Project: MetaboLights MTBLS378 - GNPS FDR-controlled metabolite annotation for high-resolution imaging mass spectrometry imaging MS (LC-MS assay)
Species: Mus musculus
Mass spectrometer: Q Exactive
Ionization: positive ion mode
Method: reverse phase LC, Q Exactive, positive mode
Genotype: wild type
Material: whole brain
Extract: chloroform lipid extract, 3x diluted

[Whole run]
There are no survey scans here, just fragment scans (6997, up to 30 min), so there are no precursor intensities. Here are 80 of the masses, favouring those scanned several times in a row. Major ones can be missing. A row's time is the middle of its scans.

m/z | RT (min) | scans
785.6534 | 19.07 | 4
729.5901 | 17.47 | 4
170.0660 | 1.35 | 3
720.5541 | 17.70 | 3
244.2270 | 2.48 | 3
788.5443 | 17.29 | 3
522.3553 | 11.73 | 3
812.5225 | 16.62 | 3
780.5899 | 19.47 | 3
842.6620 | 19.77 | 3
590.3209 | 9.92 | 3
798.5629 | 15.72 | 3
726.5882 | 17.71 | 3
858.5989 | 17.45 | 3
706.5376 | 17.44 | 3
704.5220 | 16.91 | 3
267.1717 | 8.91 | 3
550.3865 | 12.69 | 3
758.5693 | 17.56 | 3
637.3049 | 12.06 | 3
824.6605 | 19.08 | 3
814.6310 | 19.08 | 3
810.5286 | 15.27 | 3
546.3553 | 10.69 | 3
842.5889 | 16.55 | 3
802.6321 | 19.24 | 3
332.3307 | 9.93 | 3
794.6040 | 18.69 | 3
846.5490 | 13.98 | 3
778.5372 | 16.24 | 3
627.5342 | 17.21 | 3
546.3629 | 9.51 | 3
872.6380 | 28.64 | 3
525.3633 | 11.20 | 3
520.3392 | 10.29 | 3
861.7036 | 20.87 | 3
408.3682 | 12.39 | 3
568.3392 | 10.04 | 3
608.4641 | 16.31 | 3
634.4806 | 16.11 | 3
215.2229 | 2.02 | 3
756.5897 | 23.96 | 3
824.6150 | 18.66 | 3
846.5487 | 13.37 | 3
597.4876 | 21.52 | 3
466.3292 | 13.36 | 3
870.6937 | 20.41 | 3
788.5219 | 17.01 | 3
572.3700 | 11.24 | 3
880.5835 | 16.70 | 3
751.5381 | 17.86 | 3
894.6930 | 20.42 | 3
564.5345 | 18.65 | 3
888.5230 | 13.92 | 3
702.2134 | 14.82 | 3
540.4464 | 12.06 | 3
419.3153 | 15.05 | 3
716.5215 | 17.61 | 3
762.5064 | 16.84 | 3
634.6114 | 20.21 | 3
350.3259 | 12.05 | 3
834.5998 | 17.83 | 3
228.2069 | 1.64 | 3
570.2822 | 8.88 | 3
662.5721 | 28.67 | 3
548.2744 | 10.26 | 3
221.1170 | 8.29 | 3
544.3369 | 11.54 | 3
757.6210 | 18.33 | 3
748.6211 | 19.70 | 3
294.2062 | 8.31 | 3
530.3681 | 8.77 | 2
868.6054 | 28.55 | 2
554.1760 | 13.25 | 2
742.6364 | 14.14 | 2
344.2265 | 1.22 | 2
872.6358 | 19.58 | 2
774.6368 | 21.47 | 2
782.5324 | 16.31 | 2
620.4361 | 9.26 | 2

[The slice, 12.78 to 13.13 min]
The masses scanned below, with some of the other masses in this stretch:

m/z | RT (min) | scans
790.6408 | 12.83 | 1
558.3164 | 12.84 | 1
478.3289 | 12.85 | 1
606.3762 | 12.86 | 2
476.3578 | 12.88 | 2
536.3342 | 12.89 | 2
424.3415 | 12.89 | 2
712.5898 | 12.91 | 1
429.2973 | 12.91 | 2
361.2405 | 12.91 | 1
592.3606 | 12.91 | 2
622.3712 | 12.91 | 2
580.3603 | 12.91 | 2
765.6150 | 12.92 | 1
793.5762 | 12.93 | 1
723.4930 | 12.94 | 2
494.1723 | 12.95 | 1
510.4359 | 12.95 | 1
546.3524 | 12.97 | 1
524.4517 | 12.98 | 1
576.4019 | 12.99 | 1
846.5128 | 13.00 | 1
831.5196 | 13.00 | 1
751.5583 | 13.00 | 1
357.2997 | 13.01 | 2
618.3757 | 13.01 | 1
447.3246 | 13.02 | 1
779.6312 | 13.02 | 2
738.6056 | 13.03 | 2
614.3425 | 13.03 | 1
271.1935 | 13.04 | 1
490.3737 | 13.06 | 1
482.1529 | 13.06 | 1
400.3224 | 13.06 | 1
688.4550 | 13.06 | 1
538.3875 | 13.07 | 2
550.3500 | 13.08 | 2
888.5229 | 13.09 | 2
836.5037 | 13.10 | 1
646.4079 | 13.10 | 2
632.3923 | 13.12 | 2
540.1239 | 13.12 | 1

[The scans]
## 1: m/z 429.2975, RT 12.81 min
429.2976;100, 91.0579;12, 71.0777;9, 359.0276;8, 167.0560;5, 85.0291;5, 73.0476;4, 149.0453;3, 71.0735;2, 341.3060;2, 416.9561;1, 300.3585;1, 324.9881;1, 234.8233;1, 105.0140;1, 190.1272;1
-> Likely siloxane background ion. This scan alone may not settle the call. (p = 0.93)

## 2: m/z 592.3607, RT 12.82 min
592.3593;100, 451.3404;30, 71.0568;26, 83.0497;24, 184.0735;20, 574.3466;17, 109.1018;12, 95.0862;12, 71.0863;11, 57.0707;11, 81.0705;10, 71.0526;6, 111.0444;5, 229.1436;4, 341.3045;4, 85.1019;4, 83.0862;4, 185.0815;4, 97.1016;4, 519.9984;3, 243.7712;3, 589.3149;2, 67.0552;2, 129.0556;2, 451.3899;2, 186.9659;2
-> Fragments with one fitting formula: 129.0556 C6H9O3+, 111.0444 C6H7O2+, 109.1018 C8H13+, 97.1016 C7H13+, 95.0862 C7H11+, 85.1019 C6H13+, 83.0862 C6H11+, 83.0497 C5H7O+, 81.0705 C6H9+, 71.0863 C5H11+, 67.0552 C5H7+, 57.0707 C4H9+.

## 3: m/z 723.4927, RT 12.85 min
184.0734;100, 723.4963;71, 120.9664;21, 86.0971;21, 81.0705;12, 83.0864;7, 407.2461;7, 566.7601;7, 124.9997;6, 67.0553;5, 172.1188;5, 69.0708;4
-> Fragments with one fitting formula: 86.0971 C5H12N+, 83.0864 C6H11+, 81.0705 C6H9+.

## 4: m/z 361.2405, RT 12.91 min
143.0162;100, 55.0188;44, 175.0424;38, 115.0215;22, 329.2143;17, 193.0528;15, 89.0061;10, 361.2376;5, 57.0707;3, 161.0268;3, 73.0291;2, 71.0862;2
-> Tentatively methyl 3-(3-dodecoxy-3-oxopropyl)sulfanylpropanoate, CCCCCCCCCCCCOC(=O)CCSCCC(=O)OC or a related isomer (C19H36O4S, [M+H]+). (p = 0.68). Class: Carboxylic acids and derivatives.
Peaks: 55.0188 C3H3O+; 89.0061 C3H5OS+; 115.0215 C5H7OS+; 143.0162 C6H7O2S+; 175.0424 C7H11O3S+; 193.0528 C7H13O4S+

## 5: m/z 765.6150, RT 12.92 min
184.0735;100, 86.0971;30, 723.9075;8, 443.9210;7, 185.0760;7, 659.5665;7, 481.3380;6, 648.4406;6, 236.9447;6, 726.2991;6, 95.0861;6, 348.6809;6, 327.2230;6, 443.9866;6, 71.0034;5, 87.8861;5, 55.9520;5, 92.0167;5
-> Fragments with one fitting formula: 95.0861 C7H11+, 86.0971 C5H12N+.

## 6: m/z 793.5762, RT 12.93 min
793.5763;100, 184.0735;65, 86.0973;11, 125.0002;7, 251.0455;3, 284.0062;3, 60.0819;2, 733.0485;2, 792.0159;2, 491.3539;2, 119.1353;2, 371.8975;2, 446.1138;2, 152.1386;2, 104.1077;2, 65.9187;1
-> Likely the lipid PC 34:1;O2 (C42H82NO10P, [M+H]+). What was isolated is the M+1 isotope of that ion. (p = 0.79)

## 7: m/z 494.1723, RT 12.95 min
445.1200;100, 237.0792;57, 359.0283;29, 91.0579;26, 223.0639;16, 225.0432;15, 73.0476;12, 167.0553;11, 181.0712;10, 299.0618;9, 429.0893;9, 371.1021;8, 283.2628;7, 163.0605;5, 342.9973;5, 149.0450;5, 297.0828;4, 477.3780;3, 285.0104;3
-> Likely siloxane background ion. (p = 0.95)

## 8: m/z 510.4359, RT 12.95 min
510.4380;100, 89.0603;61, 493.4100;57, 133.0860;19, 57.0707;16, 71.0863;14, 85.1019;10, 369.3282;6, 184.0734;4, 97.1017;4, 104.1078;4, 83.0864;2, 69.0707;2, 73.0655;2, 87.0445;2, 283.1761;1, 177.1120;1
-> Tentatively CCCCCCCCCCCCCCCOCCOCCOCCOCCOCCOCCO or a related isomer (C27H56O7, [M+NH4]+). (p = 0.56).
Peaks: 57.0707 C4H9+; 71.0863 C5H11+; 85.1019 C6H13+; 97.1017 C7H13+; 493.4100 C27H57O7+ (loss of NH3); 510.4380 C27H60NO7+ precursor

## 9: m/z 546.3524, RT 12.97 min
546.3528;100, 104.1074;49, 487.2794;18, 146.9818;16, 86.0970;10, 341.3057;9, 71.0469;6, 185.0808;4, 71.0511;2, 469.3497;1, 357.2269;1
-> C26H54NNaO7P+; most likely C26H54NO7P as [M+Na]+. No structure assigned. (p = 0.96).
Peaks: 86.0970 C5H12N+; 104.1074 C5H14NO+; 146.9818 C2H5NaO4P+; 185.0808 C9H13O4+; 341.3057 C21H41O3+; 487.2794 C23H45NaO7P+ (loss of C3H9N); 546.3528 C26H54NNaO7P+ precursor

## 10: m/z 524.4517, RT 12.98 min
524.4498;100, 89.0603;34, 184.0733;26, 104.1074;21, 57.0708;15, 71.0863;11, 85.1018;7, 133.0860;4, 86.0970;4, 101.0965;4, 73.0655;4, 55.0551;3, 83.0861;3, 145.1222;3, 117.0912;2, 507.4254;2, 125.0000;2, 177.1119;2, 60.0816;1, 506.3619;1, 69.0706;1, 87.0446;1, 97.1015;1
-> Fragments with one fitting formula: 117.0912 C6H13O2+, 104.1074 C5H14NO+, 101.0965 C6H13O+, 89.0603 C4H9O2+, 86.0970 C5H12N+, 85.1018 C6H13+, 83.0861 C6H11+, 73.0655 C4H9O+, 71.0863 C5H11+, 57.0708 C4H9+, 55.0551 C4H7+. Often a marker: 104.1074 (choline), 89.0603 (polyethylene glycol unit); isomers are possible.

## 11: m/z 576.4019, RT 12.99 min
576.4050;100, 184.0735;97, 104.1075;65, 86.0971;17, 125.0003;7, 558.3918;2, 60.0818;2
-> Lipid: LPC 22:2 (C30H58NO7P, [M+H]+).
Peaks: 86.0971 C5H12N+; 104.1075 C5H14NO+; 125.0003 C2H6O4P+; 576.4050 C30H59NO7P+ precursor

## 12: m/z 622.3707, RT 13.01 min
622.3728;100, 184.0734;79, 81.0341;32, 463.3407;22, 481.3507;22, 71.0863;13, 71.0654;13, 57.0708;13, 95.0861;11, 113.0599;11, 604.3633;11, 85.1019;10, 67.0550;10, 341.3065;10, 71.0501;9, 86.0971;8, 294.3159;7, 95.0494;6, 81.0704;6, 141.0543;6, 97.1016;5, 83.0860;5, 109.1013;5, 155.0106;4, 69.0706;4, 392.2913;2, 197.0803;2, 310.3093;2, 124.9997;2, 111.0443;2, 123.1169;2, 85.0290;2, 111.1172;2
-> The ion is C30H57NO10P+. (p = 0.92).
Peaks: 57.0708 C4H9+; 67.0550 C5H7+; 69.0706 C5H9+; 71.0501 C4H7O+; 71.0863 C5H11+; 81.0341 C5H5O+; 81.0704 C6H9+; 83.0860 C6H11+; 85.1019 C6H13+; 86.0971 C5H12N+; 95.0494 C6H7O+; 95.0861 C7H11+; 97.1016 C7H13+; 109.1013 C8H13+; 113.0599 C6H9O2+; 141.0543 C7H9O3+; 155.0106 C3H8O5P+; 294.3159 C20H40N+; 341.3065 C21H41O3+; 604.3633 C30H55NO9P+ (loss of H2O); 622.3728 C30H57NO10P+ precursor

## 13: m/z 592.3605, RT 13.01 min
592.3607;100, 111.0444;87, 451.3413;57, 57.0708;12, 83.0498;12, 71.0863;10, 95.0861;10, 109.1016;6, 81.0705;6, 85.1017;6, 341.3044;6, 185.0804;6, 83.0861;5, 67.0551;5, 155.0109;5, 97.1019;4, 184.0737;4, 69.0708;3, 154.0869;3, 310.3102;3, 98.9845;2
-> The ion is C29H55NO9P+. (p = 0.94).
Peaks: 57.0708 C4H9+; 67.0551 C5H7+; 71.0863 C5H11+; 81.0705 C6H9+; 83.0498 C5H7O+; 83.0861 C6H11+; 85.1017 C6H13+; 95.0861 C7H11+; 97.1019 C7H13+; 109.1016 C8H13+; 111.0444 C6H7O2+; 155.0109 C3H8O5P+; 592.3607 C29H55NO9P+ precursor

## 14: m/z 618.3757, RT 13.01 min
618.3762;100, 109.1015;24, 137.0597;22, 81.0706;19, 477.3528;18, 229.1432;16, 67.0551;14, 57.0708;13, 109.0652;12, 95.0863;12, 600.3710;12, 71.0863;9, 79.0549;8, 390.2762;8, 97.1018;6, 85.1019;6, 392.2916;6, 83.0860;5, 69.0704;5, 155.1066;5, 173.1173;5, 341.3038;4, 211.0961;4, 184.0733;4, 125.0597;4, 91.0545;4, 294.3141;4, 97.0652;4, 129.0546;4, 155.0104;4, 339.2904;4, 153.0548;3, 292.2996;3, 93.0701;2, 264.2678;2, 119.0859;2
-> Fragments with one fitting formula: 119.0859 C9H11+, 109.1015 C8H13+, 109.0652 C7H9O+, 97.1018 C7H13+, 97.0652 C6H9O+, 95.0863 C7H11+, 93.0701 C7H9+, 91.0545 C7H7+, 85.1019 C6H13+, 83.0860 C6H11+, 81.0706 C6H9+, 79.0549 C6H7+, 71.0863 C5H11+, 69.0704 C5H9+, 67.0551 C5H7+, 57.0708 C4H9+. Often a marker: 91.0545 (benzyl or tropylium); isomers are possible.

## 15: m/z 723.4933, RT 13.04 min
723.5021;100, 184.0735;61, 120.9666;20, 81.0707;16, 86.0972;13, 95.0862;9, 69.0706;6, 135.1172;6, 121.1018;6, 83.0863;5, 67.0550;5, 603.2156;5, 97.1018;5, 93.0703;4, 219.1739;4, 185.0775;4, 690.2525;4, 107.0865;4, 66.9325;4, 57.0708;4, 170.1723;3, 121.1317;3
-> Fragments with one fitting formula: 135.1172 C10H15+, 121.1018 C9H13+, 107.0865 C8H11+, 97.1018 C7H13+, 95.0862 C7H11+, 93.0703 C7H9+, 86.0972 C5H12N+, 83.0863 C6H11+, 81.0707 C6H9+, 69.0706 C5H9+, 67.0550 C5H7+, 57.0708 C4H9+.

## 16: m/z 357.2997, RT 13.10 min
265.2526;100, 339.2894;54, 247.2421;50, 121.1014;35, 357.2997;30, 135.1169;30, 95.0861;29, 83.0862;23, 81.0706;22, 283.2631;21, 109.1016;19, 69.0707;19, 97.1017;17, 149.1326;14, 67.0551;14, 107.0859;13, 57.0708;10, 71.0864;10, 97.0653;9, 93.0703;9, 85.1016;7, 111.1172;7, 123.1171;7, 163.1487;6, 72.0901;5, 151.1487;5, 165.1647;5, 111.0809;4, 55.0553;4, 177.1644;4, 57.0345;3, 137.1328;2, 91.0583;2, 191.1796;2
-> [M+H]+ of MG 18:1, C21H40O4; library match, given at the level the spectrum supports.
Peaks: 55.0553 C4H7+; 57.0345 C3H5O+; 57.0708 C4H9+; 67.0551 C5H7+; 69.0707 C5H9+; 71.0864 C5H11+; 81.0706 C6H9+; 83.0862 C6H11+; 85.1016 C6H13+; 93.0703 C7H9+; 95.0861 C7H11+; 97.0653 C6H9O+; 97.1017 C7H13+; 107.0859 C8H11+; 109.1016 C8H13+; 111.0809 C7H11O+; 111.1172 C8H15+; 121.1014 C9H13+; 123.1171 C9H15+; 135.1169 C10H15+; 137.1328 C10H17+; 149.1326 C11H17+; 151.1487 C11H19+; 163.1487 C12H19+; 165.1647 C12H21+; 177.1644 C13H21+; 191.1796 C14H23+; 247.2421 C18H31+; 265.2526 C18H33O+ (loss of C3H8O3); 339.2894 C21H39O3+ (loss of H2O); 357.2997 C21H41O4+ precursor

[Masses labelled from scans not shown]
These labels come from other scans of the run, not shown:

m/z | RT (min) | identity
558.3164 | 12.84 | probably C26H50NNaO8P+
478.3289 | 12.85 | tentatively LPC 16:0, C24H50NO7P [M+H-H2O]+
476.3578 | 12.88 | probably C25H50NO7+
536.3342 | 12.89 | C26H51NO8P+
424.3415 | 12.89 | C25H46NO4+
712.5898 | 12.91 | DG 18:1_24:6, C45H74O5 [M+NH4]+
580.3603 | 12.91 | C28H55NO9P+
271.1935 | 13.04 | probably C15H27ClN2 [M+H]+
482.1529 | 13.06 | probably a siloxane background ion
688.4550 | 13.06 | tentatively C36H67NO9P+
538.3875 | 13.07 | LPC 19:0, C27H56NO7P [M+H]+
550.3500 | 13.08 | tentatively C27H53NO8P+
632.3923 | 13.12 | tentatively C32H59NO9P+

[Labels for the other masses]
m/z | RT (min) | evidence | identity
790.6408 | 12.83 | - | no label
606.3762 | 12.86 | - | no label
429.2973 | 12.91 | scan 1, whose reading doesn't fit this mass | no label
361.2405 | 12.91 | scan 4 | tentatively methyl 3-(3-dodecoxy-3-oxopropyl)sulfanylpropanoate or an isomer, C19H36O4S [M+H]+, usually a lab contaminant
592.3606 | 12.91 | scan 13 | C29H55NO9P+
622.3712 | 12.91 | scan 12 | C30H57NO10P+
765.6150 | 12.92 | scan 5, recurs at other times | no label (perhaps background, or a peak's tail)
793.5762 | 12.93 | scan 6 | perhaps an isotope peak of C42H83NO10P+
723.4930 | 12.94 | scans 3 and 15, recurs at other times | no label (perhaps background, or a peak's tail)
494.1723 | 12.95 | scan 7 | probably a siloxane background ion
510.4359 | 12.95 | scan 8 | tentatively CCCCCCCCCCCCCCCOCCOCCOCCOCCOCCOCCO or an isomer, C27H56O7 [M+NH4]+, usually a lab contaminant
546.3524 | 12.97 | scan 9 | probably C26H54NO7P [M+Na]+
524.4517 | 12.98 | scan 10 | no label
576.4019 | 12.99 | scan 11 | LPC 22:2, C30H58NO7P [M+H]+
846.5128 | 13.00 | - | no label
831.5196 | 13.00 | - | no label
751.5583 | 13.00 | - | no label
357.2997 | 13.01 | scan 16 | putatively MG 18:1, C21H40O4 [M+H]+
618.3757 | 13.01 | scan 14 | no label
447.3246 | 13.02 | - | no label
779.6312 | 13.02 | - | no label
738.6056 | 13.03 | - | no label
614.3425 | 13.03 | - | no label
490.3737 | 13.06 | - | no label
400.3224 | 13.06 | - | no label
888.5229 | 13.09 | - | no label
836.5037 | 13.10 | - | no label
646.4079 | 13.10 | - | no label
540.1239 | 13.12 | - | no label